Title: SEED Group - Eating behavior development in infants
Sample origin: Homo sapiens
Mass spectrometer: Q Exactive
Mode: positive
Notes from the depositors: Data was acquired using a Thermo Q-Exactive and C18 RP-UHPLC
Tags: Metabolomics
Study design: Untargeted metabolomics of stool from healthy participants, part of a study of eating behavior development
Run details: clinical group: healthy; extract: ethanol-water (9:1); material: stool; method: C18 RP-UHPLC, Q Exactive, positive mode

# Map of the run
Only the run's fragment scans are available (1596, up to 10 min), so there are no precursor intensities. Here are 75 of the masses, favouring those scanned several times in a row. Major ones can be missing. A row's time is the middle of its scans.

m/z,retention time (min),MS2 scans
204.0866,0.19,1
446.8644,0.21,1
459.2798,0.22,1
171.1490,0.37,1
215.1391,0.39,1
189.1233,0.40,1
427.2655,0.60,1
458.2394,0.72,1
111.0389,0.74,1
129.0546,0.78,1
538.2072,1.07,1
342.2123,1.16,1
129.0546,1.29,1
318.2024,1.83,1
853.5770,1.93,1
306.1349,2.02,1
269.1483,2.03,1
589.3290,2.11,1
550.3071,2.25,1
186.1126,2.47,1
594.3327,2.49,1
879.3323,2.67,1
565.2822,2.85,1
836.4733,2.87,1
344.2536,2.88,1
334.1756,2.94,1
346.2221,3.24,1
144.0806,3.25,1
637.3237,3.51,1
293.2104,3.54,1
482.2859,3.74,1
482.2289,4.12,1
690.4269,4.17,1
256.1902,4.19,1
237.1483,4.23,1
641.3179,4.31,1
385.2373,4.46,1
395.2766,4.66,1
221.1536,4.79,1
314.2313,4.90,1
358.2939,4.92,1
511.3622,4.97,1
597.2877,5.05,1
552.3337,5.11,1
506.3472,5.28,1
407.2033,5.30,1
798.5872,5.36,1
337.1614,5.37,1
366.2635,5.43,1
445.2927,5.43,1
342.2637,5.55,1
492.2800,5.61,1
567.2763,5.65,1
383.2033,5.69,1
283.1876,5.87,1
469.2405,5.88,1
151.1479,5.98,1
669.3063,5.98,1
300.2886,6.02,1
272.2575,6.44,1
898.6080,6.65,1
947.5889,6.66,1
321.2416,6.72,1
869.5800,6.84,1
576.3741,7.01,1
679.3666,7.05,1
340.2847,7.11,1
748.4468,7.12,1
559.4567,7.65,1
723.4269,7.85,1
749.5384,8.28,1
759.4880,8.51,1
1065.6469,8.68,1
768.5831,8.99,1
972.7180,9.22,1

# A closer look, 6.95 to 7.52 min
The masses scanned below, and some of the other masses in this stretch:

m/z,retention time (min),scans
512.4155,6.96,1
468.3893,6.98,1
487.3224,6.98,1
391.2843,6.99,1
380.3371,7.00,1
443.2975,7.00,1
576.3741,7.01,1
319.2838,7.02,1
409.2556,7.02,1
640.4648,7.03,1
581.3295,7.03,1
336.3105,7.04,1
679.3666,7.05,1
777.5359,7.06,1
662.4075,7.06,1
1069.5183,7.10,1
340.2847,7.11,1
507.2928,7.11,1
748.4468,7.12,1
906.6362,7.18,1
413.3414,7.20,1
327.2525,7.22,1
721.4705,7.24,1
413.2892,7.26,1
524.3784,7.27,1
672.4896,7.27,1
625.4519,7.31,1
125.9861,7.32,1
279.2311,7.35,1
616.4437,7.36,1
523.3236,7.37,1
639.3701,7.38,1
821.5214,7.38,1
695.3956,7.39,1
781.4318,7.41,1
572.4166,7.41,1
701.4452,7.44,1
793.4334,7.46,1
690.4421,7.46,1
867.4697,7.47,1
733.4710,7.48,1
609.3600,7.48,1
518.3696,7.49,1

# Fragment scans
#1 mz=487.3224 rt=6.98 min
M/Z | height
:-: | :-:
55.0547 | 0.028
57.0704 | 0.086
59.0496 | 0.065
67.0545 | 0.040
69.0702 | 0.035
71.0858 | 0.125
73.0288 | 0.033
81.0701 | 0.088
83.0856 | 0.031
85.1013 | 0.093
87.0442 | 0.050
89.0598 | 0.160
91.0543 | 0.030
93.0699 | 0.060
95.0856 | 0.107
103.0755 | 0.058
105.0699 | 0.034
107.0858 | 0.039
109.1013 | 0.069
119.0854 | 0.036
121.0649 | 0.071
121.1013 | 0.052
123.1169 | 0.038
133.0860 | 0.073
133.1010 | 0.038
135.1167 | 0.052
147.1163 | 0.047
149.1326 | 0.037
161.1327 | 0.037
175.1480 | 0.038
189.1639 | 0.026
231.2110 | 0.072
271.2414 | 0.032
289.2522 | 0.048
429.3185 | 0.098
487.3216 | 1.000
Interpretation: Tentative composition C24H48NaO8+. This ion alone may not settle the call. (p = 0.64).
Annotated peaks:
  487.3216 precursor
  429.3185 C22H46NaO6+ (C2H2O2 lost)
  231.2110 C17H27+
  189.1639 C14H21+
  175.1480 C13H19+
  161.1327 C12H17+
  149.1326 C11H17+
  147.1163 C11H15+
  135.1167 C10H15+
  123.1169 C9H15+
  121.0649 C8H9O+
  119.0854 C9H11+
  109.1013 C8H13+
  107.0858 C8H11+
  105.0699 C8H9+
  103.0755 C5H11O2+
  95.0856 C7H11+
  93.0699 C7H9+
  91.0543 C7H7+
  89.0598 C4H9O2+
  87.0442 C4H7O2+
  85.1013 C6H13+
  83.0856 C6H11+
  81.0701 C6H9+
  73.0288 C3H5O2+
  71.0858 C5H11+
  69.0702 C5H9+
  67.0545 C5H7+
  59.0496 C3H7O+
  57.0704 C4H9+
  55.0547 C4H7+

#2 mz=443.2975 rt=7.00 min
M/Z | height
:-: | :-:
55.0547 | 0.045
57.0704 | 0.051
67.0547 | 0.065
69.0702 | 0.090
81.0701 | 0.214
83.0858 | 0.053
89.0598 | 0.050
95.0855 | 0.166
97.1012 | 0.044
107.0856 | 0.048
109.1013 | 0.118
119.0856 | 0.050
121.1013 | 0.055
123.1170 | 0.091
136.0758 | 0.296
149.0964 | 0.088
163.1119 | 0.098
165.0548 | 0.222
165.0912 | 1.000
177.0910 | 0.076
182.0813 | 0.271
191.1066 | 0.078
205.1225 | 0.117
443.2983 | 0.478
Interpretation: Tentative composition C24H43O7+. A better scan would help confirm this. (p = 0.76).
Annotated peaks:
  443.2983 precursor
  205.1225 C13H17O2+
  191.1066 C12H15O2+
  177.0910 C11H13O2+
  165.0912 C10H13O2+
  165.0548 C9H9O3+
  163.1119 C11H15O+
  149.0964 C10H13O+
  123.1170 C9H15+
  119.0856 C9H11+
  109.1013 C8H13+
  107.0856 C8H11+
  97.1012 C7H13+
  95.0855 C7H11+
  83.0858 C6H11+
  81.0701 C6H9+
  69.0702 C5H9+
  67.0547 C5H7+
  57.0704 C4H9+
  55.0547 C4H7+
Chance of each structure for C24H42O7 [M+H]+:
  Ascorbyl stearate, CCCCCCCCCCCCCCCCCC(=O)OCC(O)C1OC(=O)C(O)=C1O, p=19%
  not listed, p=81%

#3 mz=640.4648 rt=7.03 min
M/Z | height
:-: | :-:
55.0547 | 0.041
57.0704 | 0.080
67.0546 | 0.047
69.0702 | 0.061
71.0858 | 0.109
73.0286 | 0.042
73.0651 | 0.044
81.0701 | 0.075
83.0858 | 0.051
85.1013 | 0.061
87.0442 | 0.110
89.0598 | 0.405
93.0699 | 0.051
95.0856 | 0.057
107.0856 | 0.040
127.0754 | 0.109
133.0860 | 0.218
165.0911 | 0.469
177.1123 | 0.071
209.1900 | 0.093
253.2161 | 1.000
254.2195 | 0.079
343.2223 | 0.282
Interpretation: Low-mass fragments fit 127.0754 C7H11O2+, 95.0856 C7H11+, 93.0699 C7H9+, 89.0598 C4H9O2+, 87.0442 C4H7O2+, 85.1013 C6H13+, 83.0858 C6H11+, 81.0701 C6H9+, 71.0858 C5H11+, 69.0702 C5H9+, 57.0704 C4H9+. Formula: undetermined. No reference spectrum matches.

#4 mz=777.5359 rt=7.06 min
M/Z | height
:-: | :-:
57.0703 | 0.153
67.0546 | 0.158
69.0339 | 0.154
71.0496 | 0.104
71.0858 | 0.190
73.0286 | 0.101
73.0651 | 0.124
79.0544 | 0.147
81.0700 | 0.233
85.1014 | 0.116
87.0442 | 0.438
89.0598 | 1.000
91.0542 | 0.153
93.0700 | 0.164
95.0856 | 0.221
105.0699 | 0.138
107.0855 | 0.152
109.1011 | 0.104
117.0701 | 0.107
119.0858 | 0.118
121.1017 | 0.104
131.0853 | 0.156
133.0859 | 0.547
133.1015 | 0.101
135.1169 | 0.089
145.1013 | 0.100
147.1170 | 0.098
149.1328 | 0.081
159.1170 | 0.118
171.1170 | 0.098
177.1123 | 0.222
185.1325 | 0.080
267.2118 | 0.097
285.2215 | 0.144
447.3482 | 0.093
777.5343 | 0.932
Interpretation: Tentative composition C39H78NaO13+. This ion alone may not settle the call. (p = 0.53).
Annotated peaks:
  777.5343 precursor
  285.2215 C20H29O+
  267.2118 C20H27+
  185.1325 C14H17+
  177.1123 C8H17O4+
  171.1170 C13H15+
  159.1170 C12H15+
  149.1328 C11H17+
  147.1170 C11H15+
  145.1013 C11H13+
  135.1169 C10H15+
  131.0853 C10H11+
  119.0858 C9H11+
  117.0701 C9H9+
  109.1011 C8H13+
  107.0855 C8H11+
  105.0699 C8H9+
  95.0856 C7H11+
  93.0700 C7H9+
  91.0542 C7H7+
  89.0598 C4H9O2+
  87.0442 C4H7O2+
  85.1014 C6H13+
  81.0700 C6H9+
  79.0544 C6H7+
  73.0651 C4H9O+
  73.0286 C3H5O2+
  71.0858 C5H11+
  71.0496 C4H7O+
  69.0339 C4H5O+
  67.0546 C5H7+
  57.0703 C4H9+

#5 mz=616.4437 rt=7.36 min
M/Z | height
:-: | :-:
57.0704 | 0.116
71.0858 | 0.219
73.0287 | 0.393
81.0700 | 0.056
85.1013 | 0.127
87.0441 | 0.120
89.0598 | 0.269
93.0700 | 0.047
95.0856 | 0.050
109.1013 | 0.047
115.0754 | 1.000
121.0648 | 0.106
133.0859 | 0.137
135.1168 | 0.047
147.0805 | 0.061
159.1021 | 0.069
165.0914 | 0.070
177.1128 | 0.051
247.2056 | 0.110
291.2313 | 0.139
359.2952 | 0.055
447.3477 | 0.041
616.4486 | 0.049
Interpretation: Tentative composition C33H62NO9+. A better scan would help confirm this. (p = 0.51).
Annotated peaks:
  616.4486 precursor
  291.2313 C19H31O2+
  247.2056 C17H27O+
  165.0914 C10H13O2+
  159.1021 C8H15O3+
  147.0805 C10H11O+
  135.1168 C10H15+
  121.0648 C8H9O+
  115.0754 C6H11O2+
  109.1013 C8H13+
  95.0856 C7H11+
  93.0700 C7H9+
  87.0441 C4H7O2+
  85.1013 C6H13+
  81.0700 C6H9+
  73.0287 C3H5O2+
  71.0858 C5H11+
  57.0704 C4H9+

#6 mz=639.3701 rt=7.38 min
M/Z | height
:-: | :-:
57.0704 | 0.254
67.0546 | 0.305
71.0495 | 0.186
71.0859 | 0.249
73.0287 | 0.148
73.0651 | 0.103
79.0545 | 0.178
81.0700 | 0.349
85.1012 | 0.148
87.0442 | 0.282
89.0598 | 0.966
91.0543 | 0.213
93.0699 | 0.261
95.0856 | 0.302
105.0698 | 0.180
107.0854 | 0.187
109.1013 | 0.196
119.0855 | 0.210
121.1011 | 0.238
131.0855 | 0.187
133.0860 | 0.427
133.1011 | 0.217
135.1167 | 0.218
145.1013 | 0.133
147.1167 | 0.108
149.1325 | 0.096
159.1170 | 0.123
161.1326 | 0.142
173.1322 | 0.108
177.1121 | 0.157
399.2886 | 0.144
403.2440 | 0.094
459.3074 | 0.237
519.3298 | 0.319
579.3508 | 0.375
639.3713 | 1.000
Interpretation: Precursor loses C2H4O2 to 579.3508, C6H12O6 to 459.3074. Low-mass fragments fit 173.1322 C13H17+, 161.1326 C12H17+, 159.1170 C12H15+, 149.1325 C11H17+, 147.1167 C11H15+, 145.1013 C11H13+, 135.1167 C10H15+, 131.0855 C10H11+, 119.0855 C9H11+, 109.1013 C8H13+, 107.0854 C8H11+, 105.0698 C8H9+, 95.0856 C7H11+, 93.0699 C7H9+, 91.0543 C7H7+, 89.0598 C4H9O2+, 87.0442 C4H7O2+, 85.1012 C6H13+, 81.0700 C6H9+, 79.0545 C6H7+, 73.0651 C4H9O+, 73.0287 C3H5O2+, 71.0859 C5H11+, 71.0495 C4H7O+, 67.0546 C5H7+, 57.0704 C4H9+. Formula candidates: C32H56NaO11+, score 0.22. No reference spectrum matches.

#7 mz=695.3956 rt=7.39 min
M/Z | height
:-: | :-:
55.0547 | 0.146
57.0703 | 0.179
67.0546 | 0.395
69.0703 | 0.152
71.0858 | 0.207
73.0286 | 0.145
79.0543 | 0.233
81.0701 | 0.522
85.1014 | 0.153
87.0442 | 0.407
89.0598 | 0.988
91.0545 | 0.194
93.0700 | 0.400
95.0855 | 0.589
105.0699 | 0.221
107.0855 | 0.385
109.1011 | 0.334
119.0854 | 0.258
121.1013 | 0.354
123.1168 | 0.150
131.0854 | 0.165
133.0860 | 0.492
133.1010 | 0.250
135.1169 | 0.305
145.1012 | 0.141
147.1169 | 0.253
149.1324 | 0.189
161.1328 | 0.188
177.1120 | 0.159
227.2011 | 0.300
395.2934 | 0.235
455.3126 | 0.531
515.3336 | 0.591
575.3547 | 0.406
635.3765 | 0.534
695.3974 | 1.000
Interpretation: Precursor loses C2H4O2 to 635.3765, C6H12O6 to 515.3336. Low-mass fragments fit 161.1328 C12H17+, 149.1324 C11H17+, 147.1169 C11H15+, 145.1012 C11H13+, 135.1169 C10H15+, 131.0854 C10H11+, 123.1168 C9H15+, 119.0854 C9H11+, 109.1011 C8H13+, 107.0855 C8H11+, 105.0699 C8H9+, 95.0855 C7H11+, 93.0700 C7H9+, 91.0545 C7H7+, 89.0598 C4H9O2+, 87.0442 C4H7O2+, 85.1014 C6H13+, 81.0701 C6H9+, 79.0543 C6H7+, 73.0286 C3H5O2+, 71.0858 C5H11+, 69.0703 C5H9+, 67.0546 C5H7+, 57.0703 C4H9+, 55.0547 C4H7+. Formula candidates: C32H59N2O14+, score 0.18. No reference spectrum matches.

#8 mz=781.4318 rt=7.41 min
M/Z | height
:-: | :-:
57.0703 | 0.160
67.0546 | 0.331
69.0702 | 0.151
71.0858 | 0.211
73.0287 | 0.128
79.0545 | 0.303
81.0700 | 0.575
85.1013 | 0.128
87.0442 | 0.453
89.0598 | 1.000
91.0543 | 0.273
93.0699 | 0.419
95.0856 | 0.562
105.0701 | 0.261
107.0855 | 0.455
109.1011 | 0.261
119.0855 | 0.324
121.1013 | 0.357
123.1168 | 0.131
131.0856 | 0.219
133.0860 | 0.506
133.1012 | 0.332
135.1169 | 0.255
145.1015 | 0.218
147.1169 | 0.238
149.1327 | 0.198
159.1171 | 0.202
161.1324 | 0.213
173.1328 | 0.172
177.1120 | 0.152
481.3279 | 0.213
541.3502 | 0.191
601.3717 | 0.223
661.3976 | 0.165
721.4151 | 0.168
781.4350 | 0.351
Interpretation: Formula only (level 4): C41H64O14, [M+H]+.
Annotated peaks:
  781.4350 precursor
  721.4151 C39H61O12+ (C2H4O2 lost)
  661.3976 C37H57O10+
  601.3717 C35H53O8+
  541.3502 C33H49O6+
  177.1120 C8H17O4+
  173.1328 C13H17+
  161.1324 C12H17+
  159.1171 C12H15+
  149.1327 C11H17+
  147.1169 C11H15+
  145.1015 C11H13+
  135.1169 C10H15+
  131.0856 C10H11+
  123.1168 C9H15+
  119.0855 C9H11+
  109.1011 C8H13+
  107.0855 C8H11+
  105.0701 C8H9+
  95.0856 C7H11+
  93.0699 C7H9+
  91.0543 C7H7+
  89.0598 C4H9O2+
  87.0442 C4H7O2+
  85.1013 C6H13+
  81.0700 C6H9+
  79.0545 C6H7+
  73.0287 C3H5O2+
  71.0858 C5H11+
  69.0702 C5H9+
  67.0546 C5H7+
  57.0703 C4H9+

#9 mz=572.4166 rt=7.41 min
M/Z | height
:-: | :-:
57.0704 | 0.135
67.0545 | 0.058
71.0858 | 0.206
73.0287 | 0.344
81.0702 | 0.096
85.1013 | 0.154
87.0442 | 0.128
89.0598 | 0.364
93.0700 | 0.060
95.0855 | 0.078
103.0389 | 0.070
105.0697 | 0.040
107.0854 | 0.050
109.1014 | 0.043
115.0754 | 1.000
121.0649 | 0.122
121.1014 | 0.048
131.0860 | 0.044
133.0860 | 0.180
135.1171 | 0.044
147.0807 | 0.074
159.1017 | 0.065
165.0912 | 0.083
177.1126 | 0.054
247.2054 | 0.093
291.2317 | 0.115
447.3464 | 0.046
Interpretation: Likely formula C31H54O8 ([M+NH4]+, ion C31H58NO8+). (p = 0.80).
Annotated peaks:
  447.3464 C28H47O4+
  291.2317 C19H31O2+
  247.2054 C17H27O+
  165.0912 C10H13O2+
  159.1017 C8H15O3+
  147.0807 C10H11O+
  135.1171 C10H15+
  131.0860 C10H11+
  121.0649 C8H9O+
  115.0754 C6H11O2+
  109.1014 C8H13+
  107.0854 C8H11+
  105.0697 C8H9+
  103.0389 C4H7O3+
  95.0855 C7H11+
  93.0700 C7H9+
  87.0442 C4H7O2+
  85.1013 C6H13+
  81.0702 C6H9+
  73.0287 C3H5O2+
  71.0858 C5H11+
  67.0545 C5H7+
  57.0704 C4H9+
Chance of each structure for C31H54O8 [M+NH4]+:
  CCCCCCCCCc1ccc(OCCOCCOCCOCCOCCOCCOC(=O)CCC)cc1, p=20%
  C=COCCOCCOCCOCCOCCOCCOCCOc1ccc(CCCCCCCCC)cc1, p=7%
  not listed, p=73%

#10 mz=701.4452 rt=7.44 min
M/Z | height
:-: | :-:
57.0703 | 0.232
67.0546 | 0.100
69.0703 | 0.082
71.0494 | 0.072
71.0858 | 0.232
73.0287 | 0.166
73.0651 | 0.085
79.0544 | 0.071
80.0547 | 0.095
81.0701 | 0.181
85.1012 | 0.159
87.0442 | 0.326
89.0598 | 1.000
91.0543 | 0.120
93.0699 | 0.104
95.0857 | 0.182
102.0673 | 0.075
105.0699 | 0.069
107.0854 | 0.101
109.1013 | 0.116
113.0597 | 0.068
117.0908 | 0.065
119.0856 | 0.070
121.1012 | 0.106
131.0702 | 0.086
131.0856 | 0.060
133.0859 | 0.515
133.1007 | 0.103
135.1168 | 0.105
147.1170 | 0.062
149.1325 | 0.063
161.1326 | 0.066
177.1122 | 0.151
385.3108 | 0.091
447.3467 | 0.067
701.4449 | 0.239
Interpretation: Likely formula C35H66O12 ([M+Na]+, ion C35H66NaO12+). This ion alone may not settle the call. (p = 0.81).
Annotated peaks:
  701.4449 precursor
  447.3467 C26H48NaO4+
  385.3108 C26H41O2+
  177.1122 C8H17O4+
  161.1326 C12H17+
  149.1325 C11H17+
  147.1170 C11H15+
  135.1168 C10H15+
  131.0856 C10H11+
  131.0702 C6H11O3+
  119.0856 C9H11+
  117.0908 C6H13O2+
  113.0597 C6H9O2+
  109.1013 C8H13+
  107.0854 C8H11+
  105.0699 C8H9+
  95.0857 C7H11+
  93.0699 C7H9+
  91.0543 C7H7+
  89.0598 C4H9O2+
  87.0442 C4H7O2+
  85.1012 C6H13+
  81.0701 C6H9+
  79.0544 C6H7+
  73.0651 C4H9O+
  73.0287 C3H5O2+
  71.0858 C5H11+
  71.0494 C4H7O+
  69.0703 C5H9+
  67.0546 C5H7+
  57.0703 C4H9+

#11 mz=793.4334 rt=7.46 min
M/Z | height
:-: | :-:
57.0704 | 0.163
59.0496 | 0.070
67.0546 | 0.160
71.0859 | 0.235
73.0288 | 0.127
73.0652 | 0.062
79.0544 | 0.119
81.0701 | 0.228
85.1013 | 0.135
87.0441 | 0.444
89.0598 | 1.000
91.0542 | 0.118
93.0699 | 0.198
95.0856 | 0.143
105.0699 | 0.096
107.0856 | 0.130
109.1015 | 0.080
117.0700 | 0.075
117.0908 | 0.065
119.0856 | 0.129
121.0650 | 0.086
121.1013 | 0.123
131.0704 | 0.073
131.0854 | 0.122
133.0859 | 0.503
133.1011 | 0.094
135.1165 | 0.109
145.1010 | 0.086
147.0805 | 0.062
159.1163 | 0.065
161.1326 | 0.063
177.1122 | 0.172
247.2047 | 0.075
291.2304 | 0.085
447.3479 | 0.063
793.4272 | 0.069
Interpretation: Low-mass fragments fit 161.1326 C12H17+, 159.1163 C12H15+, 145.1010 C11H13+, 135.1165 C10H15+, 131.0854 C10H11+, 131.0704 C6H11O3+, 121.0650 C8H9O+, 119.0856 C9H11+, 117.0700 C9H9+, 109.1015 C8H13+, 107.0856 C8H11+, 105.0699 C8H9+, 95.0856 C7H11+, 93.0699 C7H9+, 91.0542 C7H7+, 89.0598 C4H9O2+, 87.0441 C4H7O2+, 85.1013 C6H13+, 81.0701 C6H9+, 79.0544 C6H7+, 73.0652 C4H9O+, 73.0288 C3H5O2+, 71.0859 C5H11+, 67.0546 C5H7+, 59.0496 C3H7O+, 57.0704 C4H9+. Formula: undetermined. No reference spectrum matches.

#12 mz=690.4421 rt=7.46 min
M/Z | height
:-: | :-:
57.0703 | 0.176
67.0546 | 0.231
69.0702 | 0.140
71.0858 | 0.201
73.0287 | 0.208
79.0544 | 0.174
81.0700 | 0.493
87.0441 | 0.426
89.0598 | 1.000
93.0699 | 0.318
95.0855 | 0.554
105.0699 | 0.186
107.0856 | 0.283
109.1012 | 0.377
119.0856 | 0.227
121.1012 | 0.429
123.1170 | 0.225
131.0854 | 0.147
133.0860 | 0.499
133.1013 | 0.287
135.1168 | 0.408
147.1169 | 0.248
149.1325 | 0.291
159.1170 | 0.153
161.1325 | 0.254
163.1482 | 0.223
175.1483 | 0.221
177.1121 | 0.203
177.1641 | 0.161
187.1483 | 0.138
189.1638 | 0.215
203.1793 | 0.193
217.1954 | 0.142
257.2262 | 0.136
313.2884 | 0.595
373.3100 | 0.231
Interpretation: Formula candidates: C35H64NO12+, score 0.59. If right, neutral C35H60O12, [M+NH4]+. If C35H64NO12+: assigned ions: 373.3100 C25H41O2+, 313.2884 C23H37+, 257.2262 C19H29+, 217.1954 C16H25+, 203.1793 C15H23+, 189.1638 C14H21+, 187.1483 C14H19+, 177.1641 C13H21+, 177.1121 C8H17O4+, 175.1483 C13H19+, 163.1482 C12H19+, 161.1325 C12H17+, 159.1170 C12H15+, 149.1325 C11H17+, 147.1169 C11H15+, 135.1168 C10H15+, 131.0854 C10H11+, 123.1170 C9H15+, 119.0856 C9H11+, 109.1012 C8H13+, 107.0856 C8H11+, 105.0699 C8H9+, 95.0855 C7H11+, 93.0699 C7H9+, 89.0598 C4H9O2+, 87.0441 C4H7O2+, 81.0700 C6H9+, 79.0544 C6H7+, 73.0287 C3H5O2+, 71.0858 C5H11+, 69.0702 C5H9+, 67.0546 C5H7+, 57.0703 C4H9+. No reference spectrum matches. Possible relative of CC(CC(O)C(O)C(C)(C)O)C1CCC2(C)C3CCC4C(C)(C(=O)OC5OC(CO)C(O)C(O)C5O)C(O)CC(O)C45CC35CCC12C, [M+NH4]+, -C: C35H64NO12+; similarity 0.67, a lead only.

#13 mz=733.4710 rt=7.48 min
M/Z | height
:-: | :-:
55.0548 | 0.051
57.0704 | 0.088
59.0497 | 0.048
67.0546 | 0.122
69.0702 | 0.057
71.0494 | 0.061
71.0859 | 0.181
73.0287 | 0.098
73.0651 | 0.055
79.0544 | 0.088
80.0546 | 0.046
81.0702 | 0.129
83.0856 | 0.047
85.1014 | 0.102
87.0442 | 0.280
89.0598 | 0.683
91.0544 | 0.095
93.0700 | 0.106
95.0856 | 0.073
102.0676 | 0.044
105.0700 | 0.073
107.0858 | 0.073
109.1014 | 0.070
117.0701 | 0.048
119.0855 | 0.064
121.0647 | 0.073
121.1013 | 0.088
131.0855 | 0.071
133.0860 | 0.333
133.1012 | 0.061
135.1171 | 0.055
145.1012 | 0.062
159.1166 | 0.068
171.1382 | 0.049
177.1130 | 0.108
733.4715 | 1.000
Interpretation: Likely formula C36H70O13 ([M+Na]+, ion C36H70NaO13+). This ion alone may not settle the call. (p = 0.81).
Annotated peaks:
  733.4715 precursor
  177.1130 C8H17O4+
  171.1382 C10H19O2+
  159.1166 C12H15+
  145.1012 C11H13+
  135.1171 C10H15+
  131.0855 C10H11+
  121.0647 C8H9O+
  119.0855 C9H11+
  117.0701 C9H9+
  109.1014 C8H13+
  107.0858 C8H11+
  105.0700 C8H9+
  95.0856 C7H11+
  93.0700 C7H9+
  91.0544 C7H7+
  89.0598 C4H9O2+
  87.0442 C4H7O2+
  85.1014 C6H13+
  83.0856 C6H11+
  81.0702 C6H9+
  79.0544 C6H7+
  73.0651 C4H9O+
  73.0287 C3H5O2+
  71.0859 C5H11+
  71.0494 C4H7O+
  69.0702 C5H9+
  67.0546 C5H7+
  59.0497 C3H7O+
  57.0704 C4H9+
  55.0548 C4H7+

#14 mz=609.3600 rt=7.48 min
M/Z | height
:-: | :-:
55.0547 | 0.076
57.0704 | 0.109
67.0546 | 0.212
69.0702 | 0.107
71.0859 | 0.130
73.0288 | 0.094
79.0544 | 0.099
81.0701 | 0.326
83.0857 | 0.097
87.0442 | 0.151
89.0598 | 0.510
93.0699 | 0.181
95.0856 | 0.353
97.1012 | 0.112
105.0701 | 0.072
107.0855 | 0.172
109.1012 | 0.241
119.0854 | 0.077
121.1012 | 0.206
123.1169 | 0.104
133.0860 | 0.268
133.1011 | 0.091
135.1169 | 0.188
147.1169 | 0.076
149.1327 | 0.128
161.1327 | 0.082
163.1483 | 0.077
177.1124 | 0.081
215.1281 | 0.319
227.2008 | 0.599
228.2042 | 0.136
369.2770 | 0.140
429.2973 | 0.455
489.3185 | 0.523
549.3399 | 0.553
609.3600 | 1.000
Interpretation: Precursor loses C2H4O2 to 549.3399, C6H12O6 to 429.2973. Low-mass fragments fit 163.1483 C12H19+, 161.1327 C12H17+, 149.1327 C11H17+, 147.1169 C11H15+, 135.1169 C10H15+, 123.1169 C9H15+, 119.0854 C9H11+, 109.1012 C8H13+, 107.0855 C8H11+, 105.0701 C8H9+, 97.1012 C7H13+, 95.0856 C7H11+, 93.0699 C7H9+, 89.0598 C4H9O2+, 87.0442 C4H7O2+, 83.0857 C6H11+, 81.0701 C6H9+, 79.0544 C6H7+, 73.0288 C3H5O2+, 71.0859 C5H11+, 69.0702 C5H9+, 67.0546 C5H7+, 57.0704 C4H9+, 55.0547 C4H7+. Formula candidates: C31H54NaO10+, score 0.21. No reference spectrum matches.

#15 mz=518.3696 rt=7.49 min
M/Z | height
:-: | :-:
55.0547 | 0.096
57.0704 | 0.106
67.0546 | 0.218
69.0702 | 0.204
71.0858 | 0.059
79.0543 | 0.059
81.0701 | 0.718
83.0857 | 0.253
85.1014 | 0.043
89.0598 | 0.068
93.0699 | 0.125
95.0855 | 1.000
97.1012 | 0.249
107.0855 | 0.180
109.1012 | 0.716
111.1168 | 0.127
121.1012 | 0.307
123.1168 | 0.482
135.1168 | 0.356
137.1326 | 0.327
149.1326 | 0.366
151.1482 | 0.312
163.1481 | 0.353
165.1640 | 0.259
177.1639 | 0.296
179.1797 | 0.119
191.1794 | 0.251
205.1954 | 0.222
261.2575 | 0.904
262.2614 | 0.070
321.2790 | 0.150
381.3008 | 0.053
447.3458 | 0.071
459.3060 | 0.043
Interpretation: Likely formula C27H48O8 ([M+NH4]+, ion C27H52NO8+). (p = 0.95). Class: Carboxylic acids and derivatives.
Annotated peaks:
  381.3008 C23H41O4+
  321.2790 C21H37O2+
  261.2575 C19H33+
  205.1954 C15H25+
  191.1794 C14H23+
  179.1797 C13H23+
  177.1639 C13H21+
  165.1640 C12H21+
  163.1481 C12H19+
  151.1482 C11H19+
  149.1326 C11H17+
  137.1326 C10H17+
  135.1168 C10H15+
  123.1168 C9H15+
  111.1168 C8H15+
  109.1012 C8H13+
  107.0855 C8H11+
  97.1012 C7H13+
  95.0855 C7H11+
  93.0699 C7H9+
  85.1014 C6H13+
  83.0857 C6H11+
  81.0701 C6H9+
  79.0543 C6H7+
  71.0858 C5H11+
  69.0702 C5H9+
  67.0546 C5H7+
  57.0704 C4H9+
  55.0547 C4H7+

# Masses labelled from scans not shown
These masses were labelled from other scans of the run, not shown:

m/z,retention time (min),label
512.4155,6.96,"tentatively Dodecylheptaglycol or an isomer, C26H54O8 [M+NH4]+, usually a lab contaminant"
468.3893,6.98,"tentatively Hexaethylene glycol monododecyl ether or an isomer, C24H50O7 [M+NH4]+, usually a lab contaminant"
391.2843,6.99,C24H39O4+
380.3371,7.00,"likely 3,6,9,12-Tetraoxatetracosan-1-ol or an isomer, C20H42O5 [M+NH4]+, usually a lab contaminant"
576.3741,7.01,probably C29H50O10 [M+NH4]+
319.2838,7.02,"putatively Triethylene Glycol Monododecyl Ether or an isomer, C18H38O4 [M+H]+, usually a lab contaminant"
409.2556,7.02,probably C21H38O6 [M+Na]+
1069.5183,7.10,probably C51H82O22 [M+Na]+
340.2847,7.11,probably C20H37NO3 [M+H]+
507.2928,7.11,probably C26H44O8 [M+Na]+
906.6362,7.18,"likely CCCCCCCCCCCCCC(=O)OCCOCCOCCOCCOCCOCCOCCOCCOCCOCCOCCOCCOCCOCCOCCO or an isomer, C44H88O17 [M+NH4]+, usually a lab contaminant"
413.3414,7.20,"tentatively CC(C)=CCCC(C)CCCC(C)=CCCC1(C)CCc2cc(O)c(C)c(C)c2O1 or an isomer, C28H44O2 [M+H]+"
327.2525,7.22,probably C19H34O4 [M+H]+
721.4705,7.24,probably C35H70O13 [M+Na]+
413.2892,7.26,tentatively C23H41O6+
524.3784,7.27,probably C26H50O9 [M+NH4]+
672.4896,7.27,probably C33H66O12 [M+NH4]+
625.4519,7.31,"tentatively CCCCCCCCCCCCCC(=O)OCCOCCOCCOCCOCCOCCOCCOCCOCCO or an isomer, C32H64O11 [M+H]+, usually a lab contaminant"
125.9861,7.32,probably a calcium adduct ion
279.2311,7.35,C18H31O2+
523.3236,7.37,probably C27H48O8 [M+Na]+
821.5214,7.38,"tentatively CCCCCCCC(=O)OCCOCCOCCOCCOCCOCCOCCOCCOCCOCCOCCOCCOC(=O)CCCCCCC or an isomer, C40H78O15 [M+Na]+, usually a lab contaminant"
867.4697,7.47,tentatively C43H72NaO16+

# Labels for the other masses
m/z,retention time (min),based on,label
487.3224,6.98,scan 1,tentatively C24H48NaO8+
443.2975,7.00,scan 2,tentatively C24H43O7+
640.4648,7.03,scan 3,not assigned
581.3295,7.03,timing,probably [M+Na]+ of the molecule that gives 576.3741 (C29H50O10)
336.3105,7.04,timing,"probably [M+NH4]+ of the molecule that gives 319.2838 (putatively Triethylene Glycol Monododecyl Ether or an isomer), usually a lab contaminant"
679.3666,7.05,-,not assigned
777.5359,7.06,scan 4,tentatively C39H78NaO13+
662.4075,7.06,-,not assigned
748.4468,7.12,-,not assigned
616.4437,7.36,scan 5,tentatively C33H62NO9+
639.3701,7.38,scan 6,not assigned
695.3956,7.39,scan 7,not assigned
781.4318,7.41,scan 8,probably C41H64O14 [M+H]+
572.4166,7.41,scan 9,probably C31H54O8 [M+NH4]+
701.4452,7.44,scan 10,probably C35H66O12 [M+Na]+
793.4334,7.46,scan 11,not assigned
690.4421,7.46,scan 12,not assigned
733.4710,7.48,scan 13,probably C36H70O13 [M+Na]+
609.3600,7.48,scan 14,not assigned
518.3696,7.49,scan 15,probably C27H48O8 [M+NH4]+

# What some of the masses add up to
- At 7.01 min, 2 masses probably come from one molecule, C29H50O10: 576.3741 [M+NH4]+ and 581.3295 [M+Na]+.
- At 7.02 min, 2 masses probably come from one molecule, putatively Triethylene Glycol Monododecyl Ether or an isomer (C18H38O4), usually a lab contaminant: 319.2838 [M+H]+ and 336.3105 [M+NH4]+.